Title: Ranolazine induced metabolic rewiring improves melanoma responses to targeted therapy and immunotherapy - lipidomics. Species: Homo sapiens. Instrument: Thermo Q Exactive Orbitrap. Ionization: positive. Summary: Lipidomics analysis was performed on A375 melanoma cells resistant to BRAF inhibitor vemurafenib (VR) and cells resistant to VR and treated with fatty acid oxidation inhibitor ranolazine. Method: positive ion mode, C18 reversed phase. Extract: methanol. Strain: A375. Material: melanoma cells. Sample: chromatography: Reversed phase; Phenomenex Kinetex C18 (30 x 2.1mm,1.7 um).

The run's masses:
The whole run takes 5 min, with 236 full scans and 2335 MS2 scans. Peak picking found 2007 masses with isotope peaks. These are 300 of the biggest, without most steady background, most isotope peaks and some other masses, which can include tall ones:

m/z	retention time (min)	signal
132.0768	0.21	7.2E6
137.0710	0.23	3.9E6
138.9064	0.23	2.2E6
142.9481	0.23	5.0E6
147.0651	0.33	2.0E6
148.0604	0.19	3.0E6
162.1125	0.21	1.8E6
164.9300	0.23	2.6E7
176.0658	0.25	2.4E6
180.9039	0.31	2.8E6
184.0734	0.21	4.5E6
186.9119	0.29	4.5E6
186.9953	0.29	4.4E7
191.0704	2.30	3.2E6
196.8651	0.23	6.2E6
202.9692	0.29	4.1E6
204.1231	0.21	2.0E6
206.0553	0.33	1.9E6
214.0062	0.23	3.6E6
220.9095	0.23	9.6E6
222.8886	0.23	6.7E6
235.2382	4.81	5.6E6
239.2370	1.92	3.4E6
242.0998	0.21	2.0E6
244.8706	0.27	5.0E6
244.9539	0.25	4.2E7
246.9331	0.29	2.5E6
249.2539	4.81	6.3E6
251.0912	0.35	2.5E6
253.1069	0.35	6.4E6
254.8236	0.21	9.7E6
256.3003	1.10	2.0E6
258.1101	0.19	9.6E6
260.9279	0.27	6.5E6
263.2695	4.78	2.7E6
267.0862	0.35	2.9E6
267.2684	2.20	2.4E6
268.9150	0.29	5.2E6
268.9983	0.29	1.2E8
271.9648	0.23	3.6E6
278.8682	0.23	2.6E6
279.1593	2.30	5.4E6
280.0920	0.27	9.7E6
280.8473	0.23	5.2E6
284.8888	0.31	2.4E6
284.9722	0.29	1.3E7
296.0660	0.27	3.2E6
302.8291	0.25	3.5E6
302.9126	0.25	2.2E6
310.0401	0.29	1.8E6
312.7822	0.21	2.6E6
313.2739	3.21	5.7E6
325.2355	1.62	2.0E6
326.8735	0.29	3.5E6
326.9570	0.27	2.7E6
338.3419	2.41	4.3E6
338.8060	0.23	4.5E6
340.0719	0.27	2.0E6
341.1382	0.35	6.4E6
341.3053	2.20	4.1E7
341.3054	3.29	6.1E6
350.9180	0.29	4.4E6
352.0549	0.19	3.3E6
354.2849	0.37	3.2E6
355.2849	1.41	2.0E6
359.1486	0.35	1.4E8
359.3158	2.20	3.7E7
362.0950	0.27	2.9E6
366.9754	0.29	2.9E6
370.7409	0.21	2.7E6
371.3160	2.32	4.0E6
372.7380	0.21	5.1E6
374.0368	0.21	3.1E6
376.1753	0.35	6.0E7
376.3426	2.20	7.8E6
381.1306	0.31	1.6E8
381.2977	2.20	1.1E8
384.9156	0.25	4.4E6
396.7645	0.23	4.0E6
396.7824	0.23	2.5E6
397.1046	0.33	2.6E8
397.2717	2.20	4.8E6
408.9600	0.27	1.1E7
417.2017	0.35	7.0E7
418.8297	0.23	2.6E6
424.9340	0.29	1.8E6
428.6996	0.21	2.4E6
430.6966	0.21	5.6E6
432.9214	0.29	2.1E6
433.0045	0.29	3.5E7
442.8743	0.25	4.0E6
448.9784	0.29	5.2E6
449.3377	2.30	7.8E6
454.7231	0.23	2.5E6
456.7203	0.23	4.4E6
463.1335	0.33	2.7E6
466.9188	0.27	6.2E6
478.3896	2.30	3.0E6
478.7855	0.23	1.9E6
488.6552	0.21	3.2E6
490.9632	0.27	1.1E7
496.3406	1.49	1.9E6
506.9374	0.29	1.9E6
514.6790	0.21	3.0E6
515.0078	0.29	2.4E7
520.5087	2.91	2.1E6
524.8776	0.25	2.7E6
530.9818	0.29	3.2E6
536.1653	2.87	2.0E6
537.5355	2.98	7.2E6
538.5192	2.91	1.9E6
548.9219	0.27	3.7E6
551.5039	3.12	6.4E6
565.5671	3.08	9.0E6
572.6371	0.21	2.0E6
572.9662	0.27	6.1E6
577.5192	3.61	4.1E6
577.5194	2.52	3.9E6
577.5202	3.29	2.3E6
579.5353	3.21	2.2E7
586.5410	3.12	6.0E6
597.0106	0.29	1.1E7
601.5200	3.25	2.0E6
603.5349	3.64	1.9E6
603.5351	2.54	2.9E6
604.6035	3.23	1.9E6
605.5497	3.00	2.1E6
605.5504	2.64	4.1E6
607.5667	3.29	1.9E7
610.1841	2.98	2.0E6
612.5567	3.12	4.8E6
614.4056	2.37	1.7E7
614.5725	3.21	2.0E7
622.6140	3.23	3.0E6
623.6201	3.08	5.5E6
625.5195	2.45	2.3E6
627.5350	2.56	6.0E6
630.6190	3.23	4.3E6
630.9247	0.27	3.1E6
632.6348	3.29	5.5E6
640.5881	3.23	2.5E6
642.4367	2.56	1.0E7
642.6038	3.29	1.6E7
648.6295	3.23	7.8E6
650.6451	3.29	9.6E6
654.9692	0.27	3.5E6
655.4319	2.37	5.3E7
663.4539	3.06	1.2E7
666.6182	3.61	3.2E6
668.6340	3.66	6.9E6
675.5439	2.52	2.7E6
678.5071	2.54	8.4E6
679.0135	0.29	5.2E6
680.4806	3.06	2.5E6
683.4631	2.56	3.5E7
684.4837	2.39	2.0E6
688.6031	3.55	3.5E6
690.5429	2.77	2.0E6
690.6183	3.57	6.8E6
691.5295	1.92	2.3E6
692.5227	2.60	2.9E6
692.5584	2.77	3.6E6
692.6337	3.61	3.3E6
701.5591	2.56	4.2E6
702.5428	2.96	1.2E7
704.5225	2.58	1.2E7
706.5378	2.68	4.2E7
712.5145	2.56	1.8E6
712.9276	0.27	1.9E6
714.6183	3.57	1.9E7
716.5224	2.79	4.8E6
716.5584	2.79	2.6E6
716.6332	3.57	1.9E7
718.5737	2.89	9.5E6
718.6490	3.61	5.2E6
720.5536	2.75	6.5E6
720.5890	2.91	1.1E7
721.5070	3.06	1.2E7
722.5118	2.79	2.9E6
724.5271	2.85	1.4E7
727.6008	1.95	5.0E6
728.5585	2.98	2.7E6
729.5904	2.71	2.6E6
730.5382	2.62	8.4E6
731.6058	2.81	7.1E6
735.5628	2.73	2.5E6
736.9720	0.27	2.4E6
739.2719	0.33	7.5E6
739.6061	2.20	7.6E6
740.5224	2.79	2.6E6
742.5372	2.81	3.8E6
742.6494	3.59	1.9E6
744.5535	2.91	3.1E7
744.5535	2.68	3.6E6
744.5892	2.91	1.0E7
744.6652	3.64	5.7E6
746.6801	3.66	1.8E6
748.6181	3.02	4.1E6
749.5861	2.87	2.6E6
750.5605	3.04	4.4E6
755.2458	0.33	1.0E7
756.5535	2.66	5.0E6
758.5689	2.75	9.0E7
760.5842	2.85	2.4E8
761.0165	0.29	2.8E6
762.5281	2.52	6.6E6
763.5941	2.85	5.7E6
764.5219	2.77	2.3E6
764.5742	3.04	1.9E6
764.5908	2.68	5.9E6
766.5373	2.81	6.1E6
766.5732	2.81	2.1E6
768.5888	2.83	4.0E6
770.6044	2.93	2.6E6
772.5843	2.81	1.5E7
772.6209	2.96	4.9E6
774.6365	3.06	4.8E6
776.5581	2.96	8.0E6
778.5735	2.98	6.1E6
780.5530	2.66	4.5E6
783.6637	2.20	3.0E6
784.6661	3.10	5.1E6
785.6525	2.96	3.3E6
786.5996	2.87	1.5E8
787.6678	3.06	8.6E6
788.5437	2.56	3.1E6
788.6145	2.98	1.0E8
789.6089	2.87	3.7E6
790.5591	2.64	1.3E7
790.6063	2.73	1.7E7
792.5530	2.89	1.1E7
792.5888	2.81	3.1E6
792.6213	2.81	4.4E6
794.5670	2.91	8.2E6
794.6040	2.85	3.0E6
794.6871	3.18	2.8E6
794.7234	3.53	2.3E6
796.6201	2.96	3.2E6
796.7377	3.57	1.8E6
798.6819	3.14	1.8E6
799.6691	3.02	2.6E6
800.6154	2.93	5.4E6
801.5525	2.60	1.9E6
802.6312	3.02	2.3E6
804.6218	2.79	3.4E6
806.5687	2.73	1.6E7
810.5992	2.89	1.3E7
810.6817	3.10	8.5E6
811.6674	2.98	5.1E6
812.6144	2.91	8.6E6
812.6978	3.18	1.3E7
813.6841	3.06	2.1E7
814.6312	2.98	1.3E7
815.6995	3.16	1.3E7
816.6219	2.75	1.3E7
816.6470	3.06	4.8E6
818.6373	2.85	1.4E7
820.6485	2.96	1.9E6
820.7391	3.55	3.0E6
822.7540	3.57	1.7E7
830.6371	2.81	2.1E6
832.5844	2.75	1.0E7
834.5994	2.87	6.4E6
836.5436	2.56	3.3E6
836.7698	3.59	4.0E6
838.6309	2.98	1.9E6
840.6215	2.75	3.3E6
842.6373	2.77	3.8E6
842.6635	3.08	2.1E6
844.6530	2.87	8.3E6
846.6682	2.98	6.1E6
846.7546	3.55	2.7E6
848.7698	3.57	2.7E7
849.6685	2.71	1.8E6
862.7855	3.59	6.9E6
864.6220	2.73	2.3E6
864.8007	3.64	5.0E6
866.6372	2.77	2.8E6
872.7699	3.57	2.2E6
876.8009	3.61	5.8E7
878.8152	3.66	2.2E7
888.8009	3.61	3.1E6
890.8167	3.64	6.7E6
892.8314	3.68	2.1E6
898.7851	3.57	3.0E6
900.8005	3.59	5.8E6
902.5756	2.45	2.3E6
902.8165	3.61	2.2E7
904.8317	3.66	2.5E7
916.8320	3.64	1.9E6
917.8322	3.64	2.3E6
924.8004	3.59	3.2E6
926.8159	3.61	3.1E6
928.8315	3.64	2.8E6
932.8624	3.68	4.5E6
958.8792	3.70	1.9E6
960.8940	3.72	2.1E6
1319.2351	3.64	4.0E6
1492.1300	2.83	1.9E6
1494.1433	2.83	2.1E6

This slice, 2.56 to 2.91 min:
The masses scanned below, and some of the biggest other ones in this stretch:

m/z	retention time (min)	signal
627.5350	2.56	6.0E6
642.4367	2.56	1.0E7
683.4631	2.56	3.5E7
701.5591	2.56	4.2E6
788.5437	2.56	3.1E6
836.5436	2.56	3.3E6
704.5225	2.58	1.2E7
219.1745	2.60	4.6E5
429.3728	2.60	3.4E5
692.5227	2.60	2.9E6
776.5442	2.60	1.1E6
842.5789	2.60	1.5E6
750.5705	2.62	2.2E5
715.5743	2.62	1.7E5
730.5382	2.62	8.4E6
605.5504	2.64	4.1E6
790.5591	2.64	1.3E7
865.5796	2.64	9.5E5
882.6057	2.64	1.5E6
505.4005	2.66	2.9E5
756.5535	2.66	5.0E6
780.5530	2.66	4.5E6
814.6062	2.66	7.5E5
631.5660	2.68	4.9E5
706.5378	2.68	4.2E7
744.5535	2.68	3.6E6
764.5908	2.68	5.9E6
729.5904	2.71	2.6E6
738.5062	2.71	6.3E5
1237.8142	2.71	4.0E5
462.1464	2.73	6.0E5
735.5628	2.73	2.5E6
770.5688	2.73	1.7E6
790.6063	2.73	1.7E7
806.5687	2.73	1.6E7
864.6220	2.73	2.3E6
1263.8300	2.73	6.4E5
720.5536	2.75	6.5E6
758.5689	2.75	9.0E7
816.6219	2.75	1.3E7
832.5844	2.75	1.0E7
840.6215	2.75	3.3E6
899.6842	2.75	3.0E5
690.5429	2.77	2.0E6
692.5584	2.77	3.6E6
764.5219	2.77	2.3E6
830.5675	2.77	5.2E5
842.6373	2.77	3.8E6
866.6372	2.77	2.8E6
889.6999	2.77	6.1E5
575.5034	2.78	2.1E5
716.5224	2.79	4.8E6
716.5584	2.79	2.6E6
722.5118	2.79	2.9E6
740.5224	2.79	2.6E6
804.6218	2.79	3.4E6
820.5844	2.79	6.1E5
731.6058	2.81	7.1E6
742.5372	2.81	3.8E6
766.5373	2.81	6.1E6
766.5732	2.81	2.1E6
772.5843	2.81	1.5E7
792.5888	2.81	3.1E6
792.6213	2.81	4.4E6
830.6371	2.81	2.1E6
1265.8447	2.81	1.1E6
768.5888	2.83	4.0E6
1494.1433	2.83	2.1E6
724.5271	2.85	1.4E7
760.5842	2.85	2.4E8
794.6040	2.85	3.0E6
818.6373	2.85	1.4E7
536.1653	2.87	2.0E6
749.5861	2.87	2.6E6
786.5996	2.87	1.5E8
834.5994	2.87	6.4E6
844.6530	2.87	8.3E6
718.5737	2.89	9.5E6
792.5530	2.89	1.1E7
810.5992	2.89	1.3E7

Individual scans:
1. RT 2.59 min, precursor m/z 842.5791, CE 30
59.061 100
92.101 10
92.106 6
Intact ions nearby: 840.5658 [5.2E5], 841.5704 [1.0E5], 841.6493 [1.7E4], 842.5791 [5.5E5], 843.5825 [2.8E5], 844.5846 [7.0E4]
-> Best ion formula, uncertain: C50H76N5O6+. This ion alone may not settle the call. Estimated probability 0.63.
Annotated peaks: 59.061 = C2H7N2+

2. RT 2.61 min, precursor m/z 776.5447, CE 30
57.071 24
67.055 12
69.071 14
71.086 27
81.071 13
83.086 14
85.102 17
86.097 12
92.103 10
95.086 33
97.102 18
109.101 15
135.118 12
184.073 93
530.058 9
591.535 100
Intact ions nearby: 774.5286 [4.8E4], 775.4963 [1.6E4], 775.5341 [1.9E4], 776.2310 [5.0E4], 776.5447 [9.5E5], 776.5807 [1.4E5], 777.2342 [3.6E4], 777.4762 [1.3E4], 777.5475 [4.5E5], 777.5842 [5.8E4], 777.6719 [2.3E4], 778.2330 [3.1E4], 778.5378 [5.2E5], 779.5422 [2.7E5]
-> Fragments are those of a phosphatidylserine. Mass fits PS 35:1, C41H78NO10P, as [M+H]+.
Annotated peaks: 57.071 = C4H9+ | 67.055 = C5H7+ | 69.071 = C5H9+ | 71.086 = C5H11+ | 81.071 = C6H9+ | 83.086 = C6H11+ | 85.102 = C6H13+ | 95.086 = C7H11+ | 97.102 = C7H13+ | 109.101 = C8H13+ | 135.118 = C10H15+

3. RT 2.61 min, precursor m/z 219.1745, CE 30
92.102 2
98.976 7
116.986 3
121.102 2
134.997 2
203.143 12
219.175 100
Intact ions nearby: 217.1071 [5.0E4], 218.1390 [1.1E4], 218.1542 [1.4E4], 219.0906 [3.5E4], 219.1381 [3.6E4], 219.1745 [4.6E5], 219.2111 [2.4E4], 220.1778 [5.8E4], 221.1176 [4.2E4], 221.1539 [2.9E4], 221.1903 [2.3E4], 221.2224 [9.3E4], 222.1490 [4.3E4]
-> Best ion formula, uncertain: C15H23O+. This scan alone may not settle the call.

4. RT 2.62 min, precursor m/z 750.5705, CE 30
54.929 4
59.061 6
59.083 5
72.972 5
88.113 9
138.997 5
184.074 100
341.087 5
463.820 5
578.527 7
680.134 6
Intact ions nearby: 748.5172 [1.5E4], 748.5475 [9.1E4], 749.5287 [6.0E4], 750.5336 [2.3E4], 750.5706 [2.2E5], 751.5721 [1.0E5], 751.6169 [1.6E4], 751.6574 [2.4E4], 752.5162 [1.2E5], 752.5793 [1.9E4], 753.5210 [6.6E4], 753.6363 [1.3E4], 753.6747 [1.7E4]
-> Fragments with one fitting formula: 88.113 C5H14N+, 59.061 C2H7N2+.

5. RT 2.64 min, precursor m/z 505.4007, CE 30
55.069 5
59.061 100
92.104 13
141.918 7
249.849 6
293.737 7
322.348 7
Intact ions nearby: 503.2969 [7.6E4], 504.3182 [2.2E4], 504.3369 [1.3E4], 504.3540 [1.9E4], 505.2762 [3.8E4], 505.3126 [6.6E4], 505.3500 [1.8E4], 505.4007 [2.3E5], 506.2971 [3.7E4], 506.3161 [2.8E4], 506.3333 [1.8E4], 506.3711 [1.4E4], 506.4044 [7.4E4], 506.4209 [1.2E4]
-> Fragments with one fitting formula: 59.061 C2H7N2+. Candidate ion formulas, none certain: C30H53N2O4+ 0.37.

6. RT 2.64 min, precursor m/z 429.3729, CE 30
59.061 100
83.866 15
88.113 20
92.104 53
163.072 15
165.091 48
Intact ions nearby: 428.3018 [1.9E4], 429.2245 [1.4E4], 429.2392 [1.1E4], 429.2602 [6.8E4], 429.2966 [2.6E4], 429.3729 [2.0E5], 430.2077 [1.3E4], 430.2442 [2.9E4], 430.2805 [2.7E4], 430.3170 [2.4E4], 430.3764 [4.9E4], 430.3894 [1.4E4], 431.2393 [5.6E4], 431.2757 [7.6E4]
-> Best ion formula, uncertain: C29H49O2+. This scan alone may not settle the call. Some main peaks are unassigned, so the spectrum may be mixed.

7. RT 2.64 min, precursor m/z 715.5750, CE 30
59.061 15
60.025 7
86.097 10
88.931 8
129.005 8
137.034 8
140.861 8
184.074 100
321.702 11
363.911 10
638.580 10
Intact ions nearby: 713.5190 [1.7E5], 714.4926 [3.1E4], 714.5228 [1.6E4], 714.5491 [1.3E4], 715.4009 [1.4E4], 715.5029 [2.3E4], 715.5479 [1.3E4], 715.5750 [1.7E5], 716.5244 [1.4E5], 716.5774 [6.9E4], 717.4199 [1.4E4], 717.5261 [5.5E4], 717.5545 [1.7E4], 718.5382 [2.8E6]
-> Level 3: SM 35:2;O2 | C40H79N2O6P | [M+H]+.
Annotated peaks: 59.061 = C2H7N2+ | 86.097 = C5H12N+ | 184.074 = C5H15NO4P+

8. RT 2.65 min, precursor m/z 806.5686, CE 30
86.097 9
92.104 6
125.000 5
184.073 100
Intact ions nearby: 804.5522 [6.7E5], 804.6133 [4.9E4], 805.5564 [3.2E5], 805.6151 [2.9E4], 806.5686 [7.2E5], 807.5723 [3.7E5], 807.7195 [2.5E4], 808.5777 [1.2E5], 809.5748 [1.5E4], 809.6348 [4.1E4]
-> Lipid: PC 38:6 (C46H80NO8P, [M+H]+).
Annotated peaks: 86.097 = C5H12N+ | 125.000 = C2H6O4P+

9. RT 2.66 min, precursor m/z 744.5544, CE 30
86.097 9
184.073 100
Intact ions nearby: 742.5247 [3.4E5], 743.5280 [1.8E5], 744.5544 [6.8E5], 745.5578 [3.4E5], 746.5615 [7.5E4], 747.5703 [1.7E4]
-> The ion is C41H79NO8P+. Estimated probability 1.00. Likely class: Glycerophospholipids.
Annotated peaks: 86.097 = C5H12N+

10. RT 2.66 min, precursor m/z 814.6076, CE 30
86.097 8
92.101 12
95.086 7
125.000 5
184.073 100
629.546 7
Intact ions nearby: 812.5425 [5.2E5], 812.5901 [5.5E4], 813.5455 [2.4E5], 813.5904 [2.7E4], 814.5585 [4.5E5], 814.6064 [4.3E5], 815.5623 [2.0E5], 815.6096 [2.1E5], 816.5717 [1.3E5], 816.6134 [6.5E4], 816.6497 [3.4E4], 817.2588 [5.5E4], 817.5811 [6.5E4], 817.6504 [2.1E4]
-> Fragments with one fitting formula: 95.086 C7H11+, 86.097 C5H12N+. The spectrum may be mixed.

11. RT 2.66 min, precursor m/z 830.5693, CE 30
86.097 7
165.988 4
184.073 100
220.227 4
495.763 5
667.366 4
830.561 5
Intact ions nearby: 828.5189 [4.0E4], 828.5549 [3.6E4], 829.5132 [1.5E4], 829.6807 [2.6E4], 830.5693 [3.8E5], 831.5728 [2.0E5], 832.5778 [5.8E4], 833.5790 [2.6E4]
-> Lipid: PC 40:8 (C48H80NO8P, [M+H]+).
Annotated peaks: 86.097 = C5H12N+

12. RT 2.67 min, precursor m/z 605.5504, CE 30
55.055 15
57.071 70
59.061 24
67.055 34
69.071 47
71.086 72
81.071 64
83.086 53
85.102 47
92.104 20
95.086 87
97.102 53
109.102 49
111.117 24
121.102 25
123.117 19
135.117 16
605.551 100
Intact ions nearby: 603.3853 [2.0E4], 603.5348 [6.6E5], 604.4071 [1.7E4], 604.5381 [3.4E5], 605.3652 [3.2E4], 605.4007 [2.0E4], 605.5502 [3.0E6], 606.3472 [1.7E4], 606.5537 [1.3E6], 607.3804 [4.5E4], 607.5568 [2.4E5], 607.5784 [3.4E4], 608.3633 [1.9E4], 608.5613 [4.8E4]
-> The ion is C39H73O4+. Estimated probability 1.00.
Annotated peaks: 55.055 = C4H7+ | 57.071 = C4H9+ | 67.055 = C5H7+ | 69.071 = C5H9+ | 71.086 = C5H11+ | 81.071 = C6H9+ | 83.086 = C6H11+ | 85.102 = C6H13+ | 95.086 = C7H11+ | 97.102 = C7H13+ | 109.102 = C8H13+ | 111.117 = C8H15+ | 121.102 = C9H13+ | 123.117 = C9H15+ | 135.117 = C10H15+ | 605.551 = C39H73O4+ (precursor)

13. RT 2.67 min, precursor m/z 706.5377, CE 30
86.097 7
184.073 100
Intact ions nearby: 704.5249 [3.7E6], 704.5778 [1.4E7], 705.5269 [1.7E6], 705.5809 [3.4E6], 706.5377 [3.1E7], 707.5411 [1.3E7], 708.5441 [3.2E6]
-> [M+H]+ of PC 30:0, C38H76NO8P. Estimated probability 0.93.
Annotated peaks: 86.097 = C5H12N+ | 184.073 = C5H15NO4P+

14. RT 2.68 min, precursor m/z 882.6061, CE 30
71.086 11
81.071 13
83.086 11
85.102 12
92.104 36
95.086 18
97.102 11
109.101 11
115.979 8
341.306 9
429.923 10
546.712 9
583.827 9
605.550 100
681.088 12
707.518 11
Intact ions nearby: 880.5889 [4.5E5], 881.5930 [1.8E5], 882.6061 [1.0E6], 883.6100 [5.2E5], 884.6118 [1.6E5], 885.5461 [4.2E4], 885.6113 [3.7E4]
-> PI 36:1, C45H85O13P, [M+NH4]+; phosphatidylinositol by its class-specific fragments.
Annotated peaks: 71.086 = C5H11+ | 81.071 = C6H9+ | 83.086 = C6H11+ | 85.102 = C6H13+ | 95.086 = C7H11+ | 97.102 = C7H13+ | 109.101 = C8H13+ | 341.306 = C21H41O3+

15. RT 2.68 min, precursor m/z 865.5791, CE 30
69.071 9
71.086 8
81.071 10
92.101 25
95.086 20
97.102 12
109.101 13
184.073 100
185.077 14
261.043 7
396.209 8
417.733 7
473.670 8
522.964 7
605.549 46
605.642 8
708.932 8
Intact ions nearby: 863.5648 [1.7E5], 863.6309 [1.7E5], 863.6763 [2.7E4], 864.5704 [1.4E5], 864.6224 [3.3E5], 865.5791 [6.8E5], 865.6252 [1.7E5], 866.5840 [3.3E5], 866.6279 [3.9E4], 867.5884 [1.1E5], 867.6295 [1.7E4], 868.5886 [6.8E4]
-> Appears at about the same time as scan 14, and together they fit one molecule, C45H85O13P, as [M+NH4]+ there and [M+H]+ here. Going by this scan only: Fragments with one fitting formula: 109.101 C8H13+, 97.102 C7H13+, 95.086 C7H11+, 81.071 C6H9+, 71.086 C5H11+, 69.071 C5H9+.

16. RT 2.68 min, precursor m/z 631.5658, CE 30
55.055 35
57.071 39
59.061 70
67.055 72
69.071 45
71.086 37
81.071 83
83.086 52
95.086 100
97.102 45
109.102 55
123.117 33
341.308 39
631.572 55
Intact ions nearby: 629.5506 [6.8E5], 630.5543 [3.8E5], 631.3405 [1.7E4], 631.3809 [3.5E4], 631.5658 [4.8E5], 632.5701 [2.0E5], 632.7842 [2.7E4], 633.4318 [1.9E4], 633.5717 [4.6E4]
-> Best ion formula, uncertain: C41H75O4+.
Annotated peaks: 55.055 = C4H7+ | 57.071 = C4H9+ | 67.055 = C5H7+ | 69.071 = C5H9+ | 71.086 = C5H11+ | 81.071 = C6H9+ | 83.086 = C6H11+ | 95.086 = C7H11+ | 97.102 = C7H13+ | 109.102 = C8H13+ | 123.117 = C9H15+ | 341.308 = C21H41O3+ | 631.572 = C41H75O4+ (precursor)

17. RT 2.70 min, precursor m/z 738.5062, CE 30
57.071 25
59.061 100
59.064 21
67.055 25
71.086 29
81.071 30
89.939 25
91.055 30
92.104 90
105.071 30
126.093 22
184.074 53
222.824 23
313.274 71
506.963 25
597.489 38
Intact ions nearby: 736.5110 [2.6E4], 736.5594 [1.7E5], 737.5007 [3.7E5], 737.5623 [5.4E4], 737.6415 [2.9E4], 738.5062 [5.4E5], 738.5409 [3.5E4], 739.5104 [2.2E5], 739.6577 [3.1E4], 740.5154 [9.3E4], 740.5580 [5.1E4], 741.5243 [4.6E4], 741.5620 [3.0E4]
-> The ion is C39H74NNaO8P+. This ion alone may not settle the call.

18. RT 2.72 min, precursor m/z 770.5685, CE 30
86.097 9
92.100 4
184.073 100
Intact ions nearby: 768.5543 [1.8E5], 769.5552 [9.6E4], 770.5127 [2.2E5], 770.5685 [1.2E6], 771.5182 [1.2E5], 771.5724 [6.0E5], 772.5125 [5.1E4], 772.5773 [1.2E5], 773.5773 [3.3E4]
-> Best ion formula, uncertain: C43H81NO8P+. Estimated probability 0.81.
Annotated peaks: 86.097 = C5H12N+ | 184.073 = C5H15NO4P+

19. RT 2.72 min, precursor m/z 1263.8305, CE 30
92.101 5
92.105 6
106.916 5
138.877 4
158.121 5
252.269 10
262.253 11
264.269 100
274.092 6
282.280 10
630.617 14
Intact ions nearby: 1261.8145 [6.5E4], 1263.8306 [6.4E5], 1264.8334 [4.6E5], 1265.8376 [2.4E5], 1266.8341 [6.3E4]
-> Best ion formula, uncertain: C65H119N2O21+. The call may need more than this one scan.

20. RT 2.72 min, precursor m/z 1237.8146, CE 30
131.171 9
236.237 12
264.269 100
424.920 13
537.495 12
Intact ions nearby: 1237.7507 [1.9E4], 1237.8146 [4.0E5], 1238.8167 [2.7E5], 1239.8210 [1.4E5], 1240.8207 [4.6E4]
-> Best ion formula, uncertain: C63H117N2O21+.

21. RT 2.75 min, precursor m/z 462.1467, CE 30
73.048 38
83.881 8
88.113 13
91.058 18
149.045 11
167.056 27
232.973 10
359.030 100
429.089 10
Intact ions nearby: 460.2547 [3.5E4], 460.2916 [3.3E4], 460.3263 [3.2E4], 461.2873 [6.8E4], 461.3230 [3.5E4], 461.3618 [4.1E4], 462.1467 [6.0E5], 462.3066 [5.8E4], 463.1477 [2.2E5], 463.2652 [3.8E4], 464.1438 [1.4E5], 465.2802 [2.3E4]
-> Reads as siloxane background ion. Estimated probability 0.95.

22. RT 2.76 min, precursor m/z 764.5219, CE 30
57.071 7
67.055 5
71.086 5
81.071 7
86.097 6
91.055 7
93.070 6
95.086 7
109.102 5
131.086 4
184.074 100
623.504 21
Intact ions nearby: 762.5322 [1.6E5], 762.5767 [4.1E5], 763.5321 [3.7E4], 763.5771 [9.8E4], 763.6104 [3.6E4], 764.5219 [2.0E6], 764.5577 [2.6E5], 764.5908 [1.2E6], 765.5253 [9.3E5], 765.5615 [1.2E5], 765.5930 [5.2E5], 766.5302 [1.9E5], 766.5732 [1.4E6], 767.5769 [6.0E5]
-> The ion is C41H76NNaO8P+. This ion alone may not settle the call. Estimated probability 0.98.
Annotated peaks: 57.071 = C4H9+ | 67.055 = C5H7+ | 71.086 = C5H11+ | 81.071 = C6H9+ | 86.097 = C5H12N+ | 91.055 = C7H7+ | 93.070 = C7H9+ | 95.086 = C7H11+ | 109.102 = C8H13+ | 131.086 = C10H11+ | 623.504 = C39H68NaO4+

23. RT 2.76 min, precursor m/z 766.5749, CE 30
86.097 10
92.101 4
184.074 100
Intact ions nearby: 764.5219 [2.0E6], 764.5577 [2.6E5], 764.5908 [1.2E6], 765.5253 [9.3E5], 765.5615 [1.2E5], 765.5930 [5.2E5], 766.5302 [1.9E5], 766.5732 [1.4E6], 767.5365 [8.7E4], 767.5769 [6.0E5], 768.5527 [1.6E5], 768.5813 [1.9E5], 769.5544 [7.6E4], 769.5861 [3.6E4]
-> Level 3: PC O-36:5 | C44H80NO7P | [M+H]+.
Annotated peaks: 86.097 = C5H12N+ | 184.074 = C5H15NO4P+

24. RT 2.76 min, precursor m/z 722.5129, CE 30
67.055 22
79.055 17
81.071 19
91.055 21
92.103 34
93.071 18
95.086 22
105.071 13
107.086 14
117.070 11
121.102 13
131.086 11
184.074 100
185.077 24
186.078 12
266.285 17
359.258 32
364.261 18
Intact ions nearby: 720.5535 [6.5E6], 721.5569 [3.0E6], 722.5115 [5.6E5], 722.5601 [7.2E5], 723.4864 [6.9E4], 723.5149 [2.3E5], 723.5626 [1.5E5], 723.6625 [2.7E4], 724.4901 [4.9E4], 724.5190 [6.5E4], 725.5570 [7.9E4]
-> The ion is C41H73NO7P+. Estimated probability 0.99. Likely class: Glycerophospholipids.
Annotated peaks: 67.055 = C5H7+ | 79.055 = C6H7+ | 81.071 = C6H9+ | 91.055 = C7H7+ | 93.071 = C7H9+ | 95.086 = C7H11+ | 105.071 = C8H9+ | 107.086 = C8H11+ | 117.070 = C9H9+ | 121.102 = C9H13+ | 131.086 = C10H11+ | 184.074 = C5H15NO4P+

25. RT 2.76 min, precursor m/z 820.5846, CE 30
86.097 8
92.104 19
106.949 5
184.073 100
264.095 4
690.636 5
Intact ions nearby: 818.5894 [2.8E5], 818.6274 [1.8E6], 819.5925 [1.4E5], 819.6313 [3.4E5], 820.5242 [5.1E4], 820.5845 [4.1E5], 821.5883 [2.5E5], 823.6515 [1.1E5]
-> Best ion formula, uncertain: C47H83NO8P+. Estimated probability 0.87.
Annotated peaks: 86.097 = C5H12N+

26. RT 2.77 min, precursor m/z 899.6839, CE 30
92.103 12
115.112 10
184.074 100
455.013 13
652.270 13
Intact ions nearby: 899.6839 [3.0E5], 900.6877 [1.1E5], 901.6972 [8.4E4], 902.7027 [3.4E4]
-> Probably PC 42:4;O, C50H92NO9P, as [M+NH4]+. Estimated probability 0.79.
Annotated peaks: 115.112 = C7H15O+ | 184.074 = C5H15NO4P+

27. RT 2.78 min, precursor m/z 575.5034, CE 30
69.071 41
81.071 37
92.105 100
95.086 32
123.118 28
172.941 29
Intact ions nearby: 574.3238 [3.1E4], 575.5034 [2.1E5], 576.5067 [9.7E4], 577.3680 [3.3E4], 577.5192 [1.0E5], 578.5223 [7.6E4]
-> Best ion formula, uncertain: C37H67O4+. Estimated probability 0.57.
Annotated peaks: 69.071 = C5H9+ | 81.071 = C6H9+ | 95.086 = C7H11+ | 123.118 = C9H15+

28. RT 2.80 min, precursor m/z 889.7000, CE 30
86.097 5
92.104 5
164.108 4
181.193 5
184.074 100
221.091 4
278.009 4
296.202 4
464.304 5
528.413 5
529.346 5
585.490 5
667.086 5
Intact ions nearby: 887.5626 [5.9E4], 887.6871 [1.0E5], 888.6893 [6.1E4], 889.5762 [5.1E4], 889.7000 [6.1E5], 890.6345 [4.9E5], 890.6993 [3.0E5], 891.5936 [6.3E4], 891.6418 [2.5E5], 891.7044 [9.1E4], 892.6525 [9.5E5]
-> A weak lead: PS O-43:2, C49H94NO9P, [M+NH4]+. This scan alone may not settle the call. Estimated probability 0.69.
Annotated peaks: 86.097 = C5H12N+ | 164.108 = C10H14NO+ | 184.074 = C5H15NO4P+ | 278.009 = C8H9NO8P+ | 296.202 = C20H26NO+ | 464.304 = C26H42NO6+

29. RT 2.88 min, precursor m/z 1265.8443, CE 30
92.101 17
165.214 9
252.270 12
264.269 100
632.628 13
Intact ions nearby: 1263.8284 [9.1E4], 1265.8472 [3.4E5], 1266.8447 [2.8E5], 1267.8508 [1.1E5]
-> Best ion formula, uncertain: C65H121N2O21+.

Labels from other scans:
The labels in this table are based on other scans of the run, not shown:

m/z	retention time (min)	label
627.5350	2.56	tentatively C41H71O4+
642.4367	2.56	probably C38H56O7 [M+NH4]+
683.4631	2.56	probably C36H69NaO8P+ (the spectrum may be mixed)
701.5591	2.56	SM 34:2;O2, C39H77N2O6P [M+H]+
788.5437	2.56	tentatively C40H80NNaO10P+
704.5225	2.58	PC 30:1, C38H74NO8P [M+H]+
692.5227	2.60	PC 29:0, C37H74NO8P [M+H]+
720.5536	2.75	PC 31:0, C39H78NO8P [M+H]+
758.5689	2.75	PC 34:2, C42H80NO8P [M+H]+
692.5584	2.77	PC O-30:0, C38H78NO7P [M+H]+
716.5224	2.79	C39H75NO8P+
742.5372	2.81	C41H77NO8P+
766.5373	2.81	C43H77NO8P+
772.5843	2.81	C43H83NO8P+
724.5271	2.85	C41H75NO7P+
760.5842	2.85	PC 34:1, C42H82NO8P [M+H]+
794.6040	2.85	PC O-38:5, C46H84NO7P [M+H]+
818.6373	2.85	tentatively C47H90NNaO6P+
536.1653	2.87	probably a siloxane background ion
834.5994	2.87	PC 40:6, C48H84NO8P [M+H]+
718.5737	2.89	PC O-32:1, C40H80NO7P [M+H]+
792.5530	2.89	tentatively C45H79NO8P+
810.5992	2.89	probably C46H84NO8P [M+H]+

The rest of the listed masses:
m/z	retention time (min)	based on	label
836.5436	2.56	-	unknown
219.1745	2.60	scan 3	tentatively C15H23O+
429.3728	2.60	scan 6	tentatively C29H49O2+ (the spectrum may be mixed)
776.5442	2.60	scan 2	PS 35:1, C41H78NO10P [M+H]+
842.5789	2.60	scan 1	tentatively C50H76N5O6+
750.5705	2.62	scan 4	unknown
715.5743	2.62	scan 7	SM 35:2;O2, C40H79N2O6P [M+H]+
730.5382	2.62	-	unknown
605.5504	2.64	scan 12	C39H73O4+
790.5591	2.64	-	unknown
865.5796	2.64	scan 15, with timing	probably [M+H]+ of the molecule that gives 882.6057 (PI 36:1)
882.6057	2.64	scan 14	PI 36:1, C45H85O13P [M+NH4]+
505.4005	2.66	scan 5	unknown
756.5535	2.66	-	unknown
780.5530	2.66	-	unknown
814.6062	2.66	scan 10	unknown
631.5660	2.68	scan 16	tentatively C41H75O4+
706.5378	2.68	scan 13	PC 30:0, C38H76NO8P [M+H]+
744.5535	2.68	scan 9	C41H79NO8P+
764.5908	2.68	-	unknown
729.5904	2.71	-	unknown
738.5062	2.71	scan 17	probably C39H74NNaO8P+
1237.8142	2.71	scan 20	tentatively C63H117N2O21+
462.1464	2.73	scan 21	probably a siloxane background ion
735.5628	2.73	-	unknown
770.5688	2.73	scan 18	tentatively C43H81NO8P+
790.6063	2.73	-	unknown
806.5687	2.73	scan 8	PC 38:6, C46H80NO8P [M+H]+
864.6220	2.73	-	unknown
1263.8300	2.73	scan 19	tentatively C65H119N2O21+
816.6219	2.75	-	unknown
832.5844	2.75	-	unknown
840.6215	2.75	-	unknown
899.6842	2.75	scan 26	likely PC 42:4;O, C50H92NO9P [M+NH4]+
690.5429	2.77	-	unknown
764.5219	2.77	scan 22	probably C41H76NNaO8P+
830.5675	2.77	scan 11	PC 40:8, C48H80NO8P [M+H]+
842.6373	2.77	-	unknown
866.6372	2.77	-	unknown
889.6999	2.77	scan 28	tentatively PS O-43:2, C49H94NO9P [M+NH4]+
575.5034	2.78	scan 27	tentatively C37H67O4+
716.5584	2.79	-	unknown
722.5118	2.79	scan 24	C41H73NO7P+
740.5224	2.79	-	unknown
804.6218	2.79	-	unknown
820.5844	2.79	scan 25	tentatively C47H83NO8P+
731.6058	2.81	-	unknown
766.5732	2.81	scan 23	PC O-36:5, C44H80NO7P [M+H]+
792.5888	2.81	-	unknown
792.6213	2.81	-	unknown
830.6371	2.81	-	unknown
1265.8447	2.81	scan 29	tentatively C65H121N2O21+
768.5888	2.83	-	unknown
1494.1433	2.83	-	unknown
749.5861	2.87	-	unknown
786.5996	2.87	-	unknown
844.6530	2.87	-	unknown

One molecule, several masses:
- At 2.64 min, 2 masses probably come from one molecule, PI 36:1 (C45H85O13P): 882.6057 [M+NH4]+ and 865.5796 [M+H]+.